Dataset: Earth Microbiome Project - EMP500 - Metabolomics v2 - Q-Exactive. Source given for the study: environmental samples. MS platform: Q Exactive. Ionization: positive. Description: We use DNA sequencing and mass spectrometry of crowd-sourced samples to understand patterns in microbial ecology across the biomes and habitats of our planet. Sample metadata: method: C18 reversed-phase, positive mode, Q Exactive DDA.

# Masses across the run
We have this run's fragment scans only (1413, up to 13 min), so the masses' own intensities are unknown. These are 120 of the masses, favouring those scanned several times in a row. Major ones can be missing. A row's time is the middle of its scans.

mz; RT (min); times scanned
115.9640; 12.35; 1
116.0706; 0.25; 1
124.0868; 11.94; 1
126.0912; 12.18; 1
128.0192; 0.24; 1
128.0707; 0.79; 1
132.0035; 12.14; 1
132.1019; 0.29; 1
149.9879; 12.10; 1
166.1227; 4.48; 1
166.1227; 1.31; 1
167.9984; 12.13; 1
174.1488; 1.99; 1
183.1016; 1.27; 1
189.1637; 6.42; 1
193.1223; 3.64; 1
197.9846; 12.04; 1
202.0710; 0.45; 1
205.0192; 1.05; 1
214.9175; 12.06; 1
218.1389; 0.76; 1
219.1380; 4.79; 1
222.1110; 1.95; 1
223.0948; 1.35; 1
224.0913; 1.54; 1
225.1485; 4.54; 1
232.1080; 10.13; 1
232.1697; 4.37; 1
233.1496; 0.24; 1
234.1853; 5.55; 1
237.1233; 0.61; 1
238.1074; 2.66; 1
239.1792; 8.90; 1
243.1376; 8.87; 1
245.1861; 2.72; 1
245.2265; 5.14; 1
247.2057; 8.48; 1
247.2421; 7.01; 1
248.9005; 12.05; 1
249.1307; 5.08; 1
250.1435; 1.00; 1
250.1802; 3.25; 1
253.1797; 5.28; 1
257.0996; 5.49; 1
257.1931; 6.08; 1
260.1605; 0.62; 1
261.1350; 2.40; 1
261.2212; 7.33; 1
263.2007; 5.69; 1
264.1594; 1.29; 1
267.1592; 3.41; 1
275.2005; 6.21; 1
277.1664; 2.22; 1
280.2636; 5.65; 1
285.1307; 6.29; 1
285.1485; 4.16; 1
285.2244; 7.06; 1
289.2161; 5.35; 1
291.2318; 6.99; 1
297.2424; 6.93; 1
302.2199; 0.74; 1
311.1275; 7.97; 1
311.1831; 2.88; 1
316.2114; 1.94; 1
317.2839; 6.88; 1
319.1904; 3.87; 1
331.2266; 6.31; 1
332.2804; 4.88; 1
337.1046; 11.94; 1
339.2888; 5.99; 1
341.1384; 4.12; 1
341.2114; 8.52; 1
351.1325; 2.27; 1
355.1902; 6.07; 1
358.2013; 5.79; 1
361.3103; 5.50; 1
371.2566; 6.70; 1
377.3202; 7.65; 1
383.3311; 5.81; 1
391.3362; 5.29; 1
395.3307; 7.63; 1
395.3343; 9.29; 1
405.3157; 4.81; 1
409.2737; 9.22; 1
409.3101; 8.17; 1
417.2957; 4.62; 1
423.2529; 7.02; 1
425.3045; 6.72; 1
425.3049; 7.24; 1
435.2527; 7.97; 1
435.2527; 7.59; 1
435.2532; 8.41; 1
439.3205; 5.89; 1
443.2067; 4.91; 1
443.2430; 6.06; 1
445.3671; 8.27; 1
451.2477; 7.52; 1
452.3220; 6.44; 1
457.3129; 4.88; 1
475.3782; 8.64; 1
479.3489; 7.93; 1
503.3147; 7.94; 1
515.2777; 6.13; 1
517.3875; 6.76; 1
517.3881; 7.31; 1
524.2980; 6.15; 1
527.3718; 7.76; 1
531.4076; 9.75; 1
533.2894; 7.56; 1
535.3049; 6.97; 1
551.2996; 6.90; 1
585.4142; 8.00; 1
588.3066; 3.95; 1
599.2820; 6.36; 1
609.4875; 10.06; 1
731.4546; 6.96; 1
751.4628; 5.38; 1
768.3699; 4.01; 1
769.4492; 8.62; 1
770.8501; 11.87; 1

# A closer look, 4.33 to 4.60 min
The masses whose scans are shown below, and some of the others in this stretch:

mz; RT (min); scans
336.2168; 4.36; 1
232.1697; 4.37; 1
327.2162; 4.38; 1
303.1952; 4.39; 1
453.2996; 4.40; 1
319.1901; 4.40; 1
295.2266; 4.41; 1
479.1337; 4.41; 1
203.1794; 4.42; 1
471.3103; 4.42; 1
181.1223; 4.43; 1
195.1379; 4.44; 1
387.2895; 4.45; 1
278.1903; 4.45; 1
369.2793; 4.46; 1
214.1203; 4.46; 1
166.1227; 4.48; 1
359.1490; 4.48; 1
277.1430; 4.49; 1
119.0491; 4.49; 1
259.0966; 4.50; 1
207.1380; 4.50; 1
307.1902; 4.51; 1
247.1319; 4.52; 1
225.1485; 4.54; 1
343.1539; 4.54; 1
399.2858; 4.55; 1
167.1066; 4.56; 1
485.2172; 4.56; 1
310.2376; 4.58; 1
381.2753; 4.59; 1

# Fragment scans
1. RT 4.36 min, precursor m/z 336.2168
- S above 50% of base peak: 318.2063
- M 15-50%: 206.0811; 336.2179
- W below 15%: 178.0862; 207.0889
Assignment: Ion C19H30NO4+, likely [M+H]+ of C19H29NO4; structure open. (p = 0.98).
Possible structures for C19H29NO4 [M+H]+ (probability): 0.07 CCCCCCCCC1CCC(=O)c2[nH]c(CO)c(OC)c(=O)c21 | 0.06 COc1c(C)[nH]c2c(c1=O)C(CCCCCCC(C)O)CCC2=O (in silico) | 0.87 something else

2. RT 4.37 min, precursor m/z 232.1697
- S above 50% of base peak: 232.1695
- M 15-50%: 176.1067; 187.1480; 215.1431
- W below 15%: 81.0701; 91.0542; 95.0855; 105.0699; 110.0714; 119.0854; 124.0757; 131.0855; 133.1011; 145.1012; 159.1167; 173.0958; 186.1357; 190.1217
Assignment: Fragment formulas: 215.1431 C15H19O+, 187.1480 C14H19+, 176.1067 C11H14NO+, 105.0699 C8H9+. Ion formula C15H22NO+; adduct and structure open. (p = 1.00)

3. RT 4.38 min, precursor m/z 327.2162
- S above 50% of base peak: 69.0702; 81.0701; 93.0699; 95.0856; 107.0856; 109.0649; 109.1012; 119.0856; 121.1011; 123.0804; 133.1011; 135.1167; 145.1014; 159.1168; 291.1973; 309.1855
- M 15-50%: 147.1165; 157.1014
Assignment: Assigned ions: 109.0649 C7H9O+, 81.0701 C6H9+. Ion formula probably C18H31O5+. (p = 0.56)

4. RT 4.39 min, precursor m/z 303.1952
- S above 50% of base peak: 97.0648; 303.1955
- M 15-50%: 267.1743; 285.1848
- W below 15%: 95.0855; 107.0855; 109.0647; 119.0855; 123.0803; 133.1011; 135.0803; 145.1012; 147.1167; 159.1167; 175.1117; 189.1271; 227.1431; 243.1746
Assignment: Fragment formulas: 285.1848 C19H25O2+, 97.0648 C6H9O+. Ion C19H27O3+, likely [M+H]+ of C19H26O3; structure open. (p = 0.94) Likely class: Steroids and steroid derivatives.

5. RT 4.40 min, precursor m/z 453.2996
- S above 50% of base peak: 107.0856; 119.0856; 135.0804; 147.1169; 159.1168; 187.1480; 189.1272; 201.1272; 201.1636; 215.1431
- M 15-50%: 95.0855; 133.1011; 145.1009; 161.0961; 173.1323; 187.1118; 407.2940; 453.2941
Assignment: Ion formula C29H41O4+; adduct and structure open. (p = 0.98)

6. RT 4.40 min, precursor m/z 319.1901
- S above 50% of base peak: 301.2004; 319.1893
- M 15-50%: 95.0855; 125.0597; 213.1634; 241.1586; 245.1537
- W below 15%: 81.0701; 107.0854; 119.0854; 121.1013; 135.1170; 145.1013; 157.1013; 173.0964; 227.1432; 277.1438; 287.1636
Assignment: Mass differences fit CH4O to 287.1636, C3H6 to 277.1438. Ion formula C19H27O4+; adduct and structure open. (p = 1.00)

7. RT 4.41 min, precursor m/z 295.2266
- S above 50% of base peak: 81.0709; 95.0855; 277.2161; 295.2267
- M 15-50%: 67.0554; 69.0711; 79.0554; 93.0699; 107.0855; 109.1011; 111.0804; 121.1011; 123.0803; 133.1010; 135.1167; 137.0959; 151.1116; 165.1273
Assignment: Fragments: 277.2161 C18H29O2+, 109.1011 C8H13+, 95.0855 C7H11+, 93.0699 C7H9+. Ion formula C18H31O3+; adduct and structure open. (p = 1.00)

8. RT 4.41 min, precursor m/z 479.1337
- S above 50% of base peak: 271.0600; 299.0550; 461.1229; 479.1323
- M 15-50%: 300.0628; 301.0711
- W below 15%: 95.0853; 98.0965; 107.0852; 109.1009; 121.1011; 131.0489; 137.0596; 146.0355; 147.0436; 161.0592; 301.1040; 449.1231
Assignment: Fragments: 461.1229 C26H21O8+, 301.0711 C16H13O6+, 299.0550 C16H11O6+, 271.0600 C15H11O5+. Ion formula C26H23O9+; adduct and structure open. (p = 1.00)

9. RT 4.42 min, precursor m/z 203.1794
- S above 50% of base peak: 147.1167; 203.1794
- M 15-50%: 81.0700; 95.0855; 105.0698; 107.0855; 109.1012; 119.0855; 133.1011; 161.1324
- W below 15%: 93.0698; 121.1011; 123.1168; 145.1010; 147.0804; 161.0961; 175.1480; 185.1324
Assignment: Ion formula C15H23+; adduct and structure open. (p = 1.00)

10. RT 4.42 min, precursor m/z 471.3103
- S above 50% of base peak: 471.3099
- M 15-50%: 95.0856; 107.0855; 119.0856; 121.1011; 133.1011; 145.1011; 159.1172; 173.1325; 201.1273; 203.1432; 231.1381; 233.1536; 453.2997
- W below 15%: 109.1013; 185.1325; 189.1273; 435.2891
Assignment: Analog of 11-Anhydro-16-oxoalisol A (CC(CC(O)C(O)C(C)(C)O)C1=C2C=CC3C4(C)CCC(=O)C(C)(C)C4CCC3(C)C2(C)CC1=O); mass difference -16.0313, -CH4. That gives C29H42O5 ([M+H]+). The formula is firmer than the structure.

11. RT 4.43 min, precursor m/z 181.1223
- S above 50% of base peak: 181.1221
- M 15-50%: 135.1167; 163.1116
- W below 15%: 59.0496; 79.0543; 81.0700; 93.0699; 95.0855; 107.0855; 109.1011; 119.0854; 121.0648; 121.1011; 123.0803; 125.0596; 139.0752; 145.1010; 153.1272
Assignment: Putatively Dihydroactinidiolide (C11H16O2, [M+H]+): CC1(C)CCCC2(C)OC(=O)C=C12 A positional isomer or stereoisomer could give the same spectrum. Class: Organoheterocyclic compounds > Benzofurans.

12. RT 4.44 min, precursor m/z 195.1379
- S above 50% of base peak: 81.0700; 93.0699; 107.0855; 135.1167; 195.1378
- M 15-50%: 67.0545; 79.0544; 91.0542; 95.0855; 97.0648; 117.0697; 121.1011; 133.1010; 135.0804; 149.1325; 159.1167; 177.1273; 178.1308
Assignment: Assigned ions: 177.1273 C12H17O+, 107.0855 C8H11+, 95.0855 C7H11+, 93.0699 C7H9+, 81.0700 C6H9+, 67.0545 C5H7+. Ion formula C12H19O2+; adduct and structure open. (p = 1.00)

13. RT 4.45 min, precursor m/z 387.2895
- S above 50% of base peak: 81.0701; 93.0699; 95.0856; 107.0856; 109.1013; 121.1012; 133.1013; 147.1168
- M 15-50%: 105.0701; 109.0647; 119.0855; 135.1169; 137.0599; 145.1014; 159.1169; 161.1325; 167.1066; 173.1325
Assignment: Ion formula C25H39O3+; adduct and structure open. (p = 1.00) Likely class: Prenol lipids.

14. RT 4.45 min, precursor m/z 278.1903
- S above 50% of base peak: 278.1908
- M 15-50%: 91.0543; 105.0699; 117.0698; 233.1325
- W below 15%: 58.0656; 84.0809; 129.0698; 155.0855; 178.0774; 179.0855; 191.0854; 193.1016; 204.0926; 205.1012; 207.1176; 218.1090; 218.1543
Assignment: Level 2: Amitriptyline | C20H23N | [M+H]+ | c12ccccc1CCc1ccccc1C2=CCCN(C)C. Belongs to Dibenzocycloheptenes.

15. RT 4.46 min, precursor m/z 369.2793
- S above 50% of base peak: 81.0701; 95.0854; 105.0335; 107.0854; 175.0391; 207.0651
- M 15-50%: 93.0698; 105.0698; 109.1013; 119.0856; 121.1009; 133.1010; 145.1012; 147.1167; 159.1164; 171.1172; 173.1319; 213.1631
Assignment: By mass alone: 109.1013 C8H13+, 107.0854 C8H11+, 95.0854 C7H11+, 93.0698 C7H9+, 81.0701 C6H9+. No formula scored well. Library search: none.

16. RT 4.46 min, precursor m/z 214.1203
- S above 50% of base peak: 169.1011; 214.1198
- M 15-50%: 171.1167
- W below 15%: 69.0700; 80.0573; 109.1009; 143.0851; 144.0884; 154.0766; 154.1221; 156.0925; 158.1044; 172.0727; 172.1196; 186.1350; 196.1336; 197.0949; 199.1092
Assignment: Ion formula C12H17NNaO+; adduct and structure open. This ion alone may not settle the call.

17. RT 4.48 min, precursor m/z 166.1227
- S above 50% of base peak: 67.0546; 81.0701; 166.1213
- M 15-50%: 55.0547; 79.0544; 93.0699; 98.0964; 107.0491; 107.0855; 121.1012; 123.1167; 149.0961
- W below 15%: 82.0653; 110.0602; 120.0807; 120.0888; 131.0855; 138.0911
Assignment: Ion formula C10H16NO+; adduct and structure open. (p = 0.99)

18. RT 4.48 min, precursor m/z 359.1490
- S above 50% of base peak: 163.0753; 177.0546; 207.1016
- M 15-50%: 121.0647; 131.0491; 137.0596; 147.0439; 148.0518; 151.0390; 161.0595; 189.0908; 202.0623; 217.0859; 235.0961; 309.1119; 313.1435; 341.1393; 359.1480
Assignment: Ion C20H23O6+, likely [M+H]+ of C20H22O6; structure open. (p = 0.76)

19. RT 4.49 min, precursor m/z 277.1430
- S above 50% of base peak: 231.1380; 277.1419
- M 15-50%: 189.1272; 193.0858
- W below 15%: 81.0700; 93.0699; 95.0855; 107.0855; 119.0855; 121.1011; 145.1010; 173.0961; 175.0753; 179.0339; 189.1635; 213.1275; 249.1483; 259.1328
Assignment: Peaks explained: 231.1380 C15H19O2+, 193.0858 C11H13O3+, 189.1272 C13H17O+, 175.0753 C11H11O2+. Ion formula C16H21O4+; adduct and structure open. (p = 0.93)

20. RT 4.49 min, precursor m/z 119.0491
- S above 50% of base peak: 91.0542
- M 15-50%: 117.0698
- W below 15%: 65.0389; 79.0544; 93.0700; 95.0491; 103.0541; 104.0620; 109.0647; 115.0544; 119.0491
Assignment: Mass differences fit CO to 91.0542. Ion formula C8H7O+; adduct and structure open. (p = 1.00)

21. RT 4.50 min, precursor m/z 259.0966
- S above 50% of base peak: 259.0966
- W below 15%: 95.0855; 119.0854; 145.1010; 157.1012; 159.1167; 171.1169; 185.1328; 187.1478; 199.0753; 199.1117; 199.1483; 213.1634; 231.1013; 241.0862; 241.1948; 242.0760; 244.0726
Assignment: Ion formula C15H15O4+; adduct and structure open. (p = 1.00)

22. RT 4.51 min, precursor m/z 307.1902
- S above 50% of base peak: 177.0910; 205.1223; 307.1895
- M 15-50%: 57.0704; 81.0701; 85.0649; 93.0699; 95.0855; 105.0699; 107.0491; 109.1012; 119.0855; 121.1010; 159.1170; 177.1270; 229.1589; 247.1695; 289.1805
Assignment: Ion formula C18H27O4+; adduct and structure open. (p = 0.99)

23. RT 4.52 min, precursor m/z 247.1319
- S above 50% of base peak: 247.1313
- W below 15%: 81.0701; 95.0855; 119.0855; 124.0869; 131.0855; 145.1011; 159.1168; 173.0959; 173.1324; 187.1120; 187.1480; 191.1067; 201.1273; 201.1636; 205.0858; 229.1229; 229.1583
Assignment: Mass differences fit C3H6 to 205.0858, CH2O2 to 201.1273, C2H4O2 to 187.1120, C2H2O3 to 173.1324. Ion formula probably C15H19O3+. Possibly formed in the source. (p = 0.88)

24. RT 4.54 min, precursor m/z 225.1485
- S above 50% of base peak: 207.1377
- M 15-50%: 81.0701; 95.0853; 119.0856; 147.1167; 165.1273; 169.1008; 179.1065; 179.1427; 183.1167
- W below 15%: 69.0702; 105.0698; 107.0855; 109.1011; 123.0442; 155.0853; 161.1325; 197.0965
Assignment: Assigned product ions: 207.1377 C13H19O2+, 179.1427 C12H19O+, 179.1065 C11H15O2+, 119.0856 C9H11+, 95.0853 C7H11+, 81.0701 C6H9+. Ion C13H21O3+, likely [M+H]+ of C13H20O3; structure open. (p = 0.82)

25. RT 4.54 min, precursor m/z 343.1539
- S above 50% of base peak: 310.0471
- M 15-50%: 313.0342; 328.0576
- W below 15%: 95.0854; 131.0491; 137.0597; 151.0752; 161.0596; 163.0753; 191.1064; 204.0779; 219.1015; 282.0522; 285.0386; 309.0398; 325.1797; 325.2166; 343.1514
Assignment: Ion C20H23O5+, likely [M+H]+ of C20H22O5; structure open.

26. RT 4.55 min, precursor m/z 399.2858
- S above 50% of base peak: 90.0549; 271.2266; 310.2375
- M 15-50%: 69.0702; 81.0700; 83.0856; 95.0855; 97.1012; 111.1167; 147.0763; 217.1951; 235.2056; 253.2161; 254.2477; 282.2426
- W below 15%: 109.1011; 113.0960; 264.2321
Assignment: By mass alone: 147.0763 C5H11N2O3+, 97.1012 C7H13+, 90.0549 C3H8NO2+, 83.0856 C6H11+, 69.0702 C5H9+. Ranked ion formulas (unconfirmed): C21H39N2O5+, score 0.55. Top candidate: [M+H]+ of C21H38N2O5. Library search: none.

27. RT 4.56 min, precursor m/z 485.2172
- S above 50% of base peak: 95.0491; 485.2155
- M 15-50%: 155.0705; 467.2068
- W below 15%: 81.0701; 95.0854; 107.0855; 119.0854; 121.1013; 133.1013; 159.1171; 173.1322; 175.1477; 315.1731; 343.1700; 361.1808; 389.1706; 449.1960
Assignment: Assigned product ions: 467.2068 C27H31O7+, 155.0705 C8H11O3+, 95.0491 C6H7O+. Ion formula C27H33O8+; adduct and structure open. (p = 1.00)

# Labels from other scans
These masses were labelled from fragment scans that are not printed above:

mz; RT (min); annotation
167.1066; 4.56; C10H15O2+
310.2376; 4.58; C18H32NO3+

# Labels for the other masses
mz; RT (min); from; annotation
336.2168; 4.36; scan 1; probably C19H29NO4 [M+H]+
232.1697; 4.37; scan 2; C15H22NO+
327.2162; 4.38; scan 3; tentatively C18H31O5+
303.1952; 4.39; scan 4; probably C19H26O3 [M+H]+
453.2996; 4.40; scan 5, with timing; probably [M+H-H2O]+ of the molecule that gives 471.3103 (C29H42O5)
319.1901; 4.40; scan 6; C19H27O4+
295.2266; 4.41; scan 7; C18H31O3+
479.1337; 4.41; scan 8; C26H23O9+
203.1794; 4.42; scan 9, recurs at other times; C15H23+ (perhaps background, or a peak's tail)
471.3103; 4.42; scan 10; probably C29H42O5 [M+H]+
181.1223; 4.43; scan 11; putatively Dihydroactinidiolide, C11H16O2 [M+H]+
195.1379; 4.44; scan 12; C12H19O2+
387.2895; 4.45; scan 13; C25H39O3+
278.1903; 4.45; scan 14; putatively Amitriptyline, C20H23N [M+H]+
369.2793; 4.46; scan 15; unknown
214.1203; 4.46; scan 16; probably C12H17NNaO+
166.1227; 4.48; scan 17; C10H16NO+
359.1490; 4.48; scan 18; probably C20H22O6 [M+H]+
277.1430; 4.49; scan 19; C16H21O4+
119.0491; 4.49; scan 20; C8H7O+
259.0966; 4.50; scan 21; C15H15O4+
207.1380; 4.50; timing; probably [M+H-H2O]+ of the molecule that gives 225.1485 (C13H20O3)
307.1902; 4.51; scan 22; C18H27O4+
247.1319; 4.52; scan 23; tentatively C15H19O3+
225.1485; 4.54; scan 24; probably C13H20O3 [M+H]+
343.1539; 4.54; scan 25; probably C20H22O5 [M+H]+
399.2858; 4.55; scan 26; unknown
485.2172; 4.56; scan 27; C27H33O8+
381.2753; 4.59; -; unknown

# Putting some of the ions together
- At 4.42 min, 2 masses probably come from one molecule, C29H42O5: 471.3103 [M+H]+ and 453.2996 [M+H-H2O]+.
- At 4.54 min, 2 masses probably come from one molecule, C13H20O3: 225.1485 [M+H]+ and 207.1380 [M+H-H2O]+.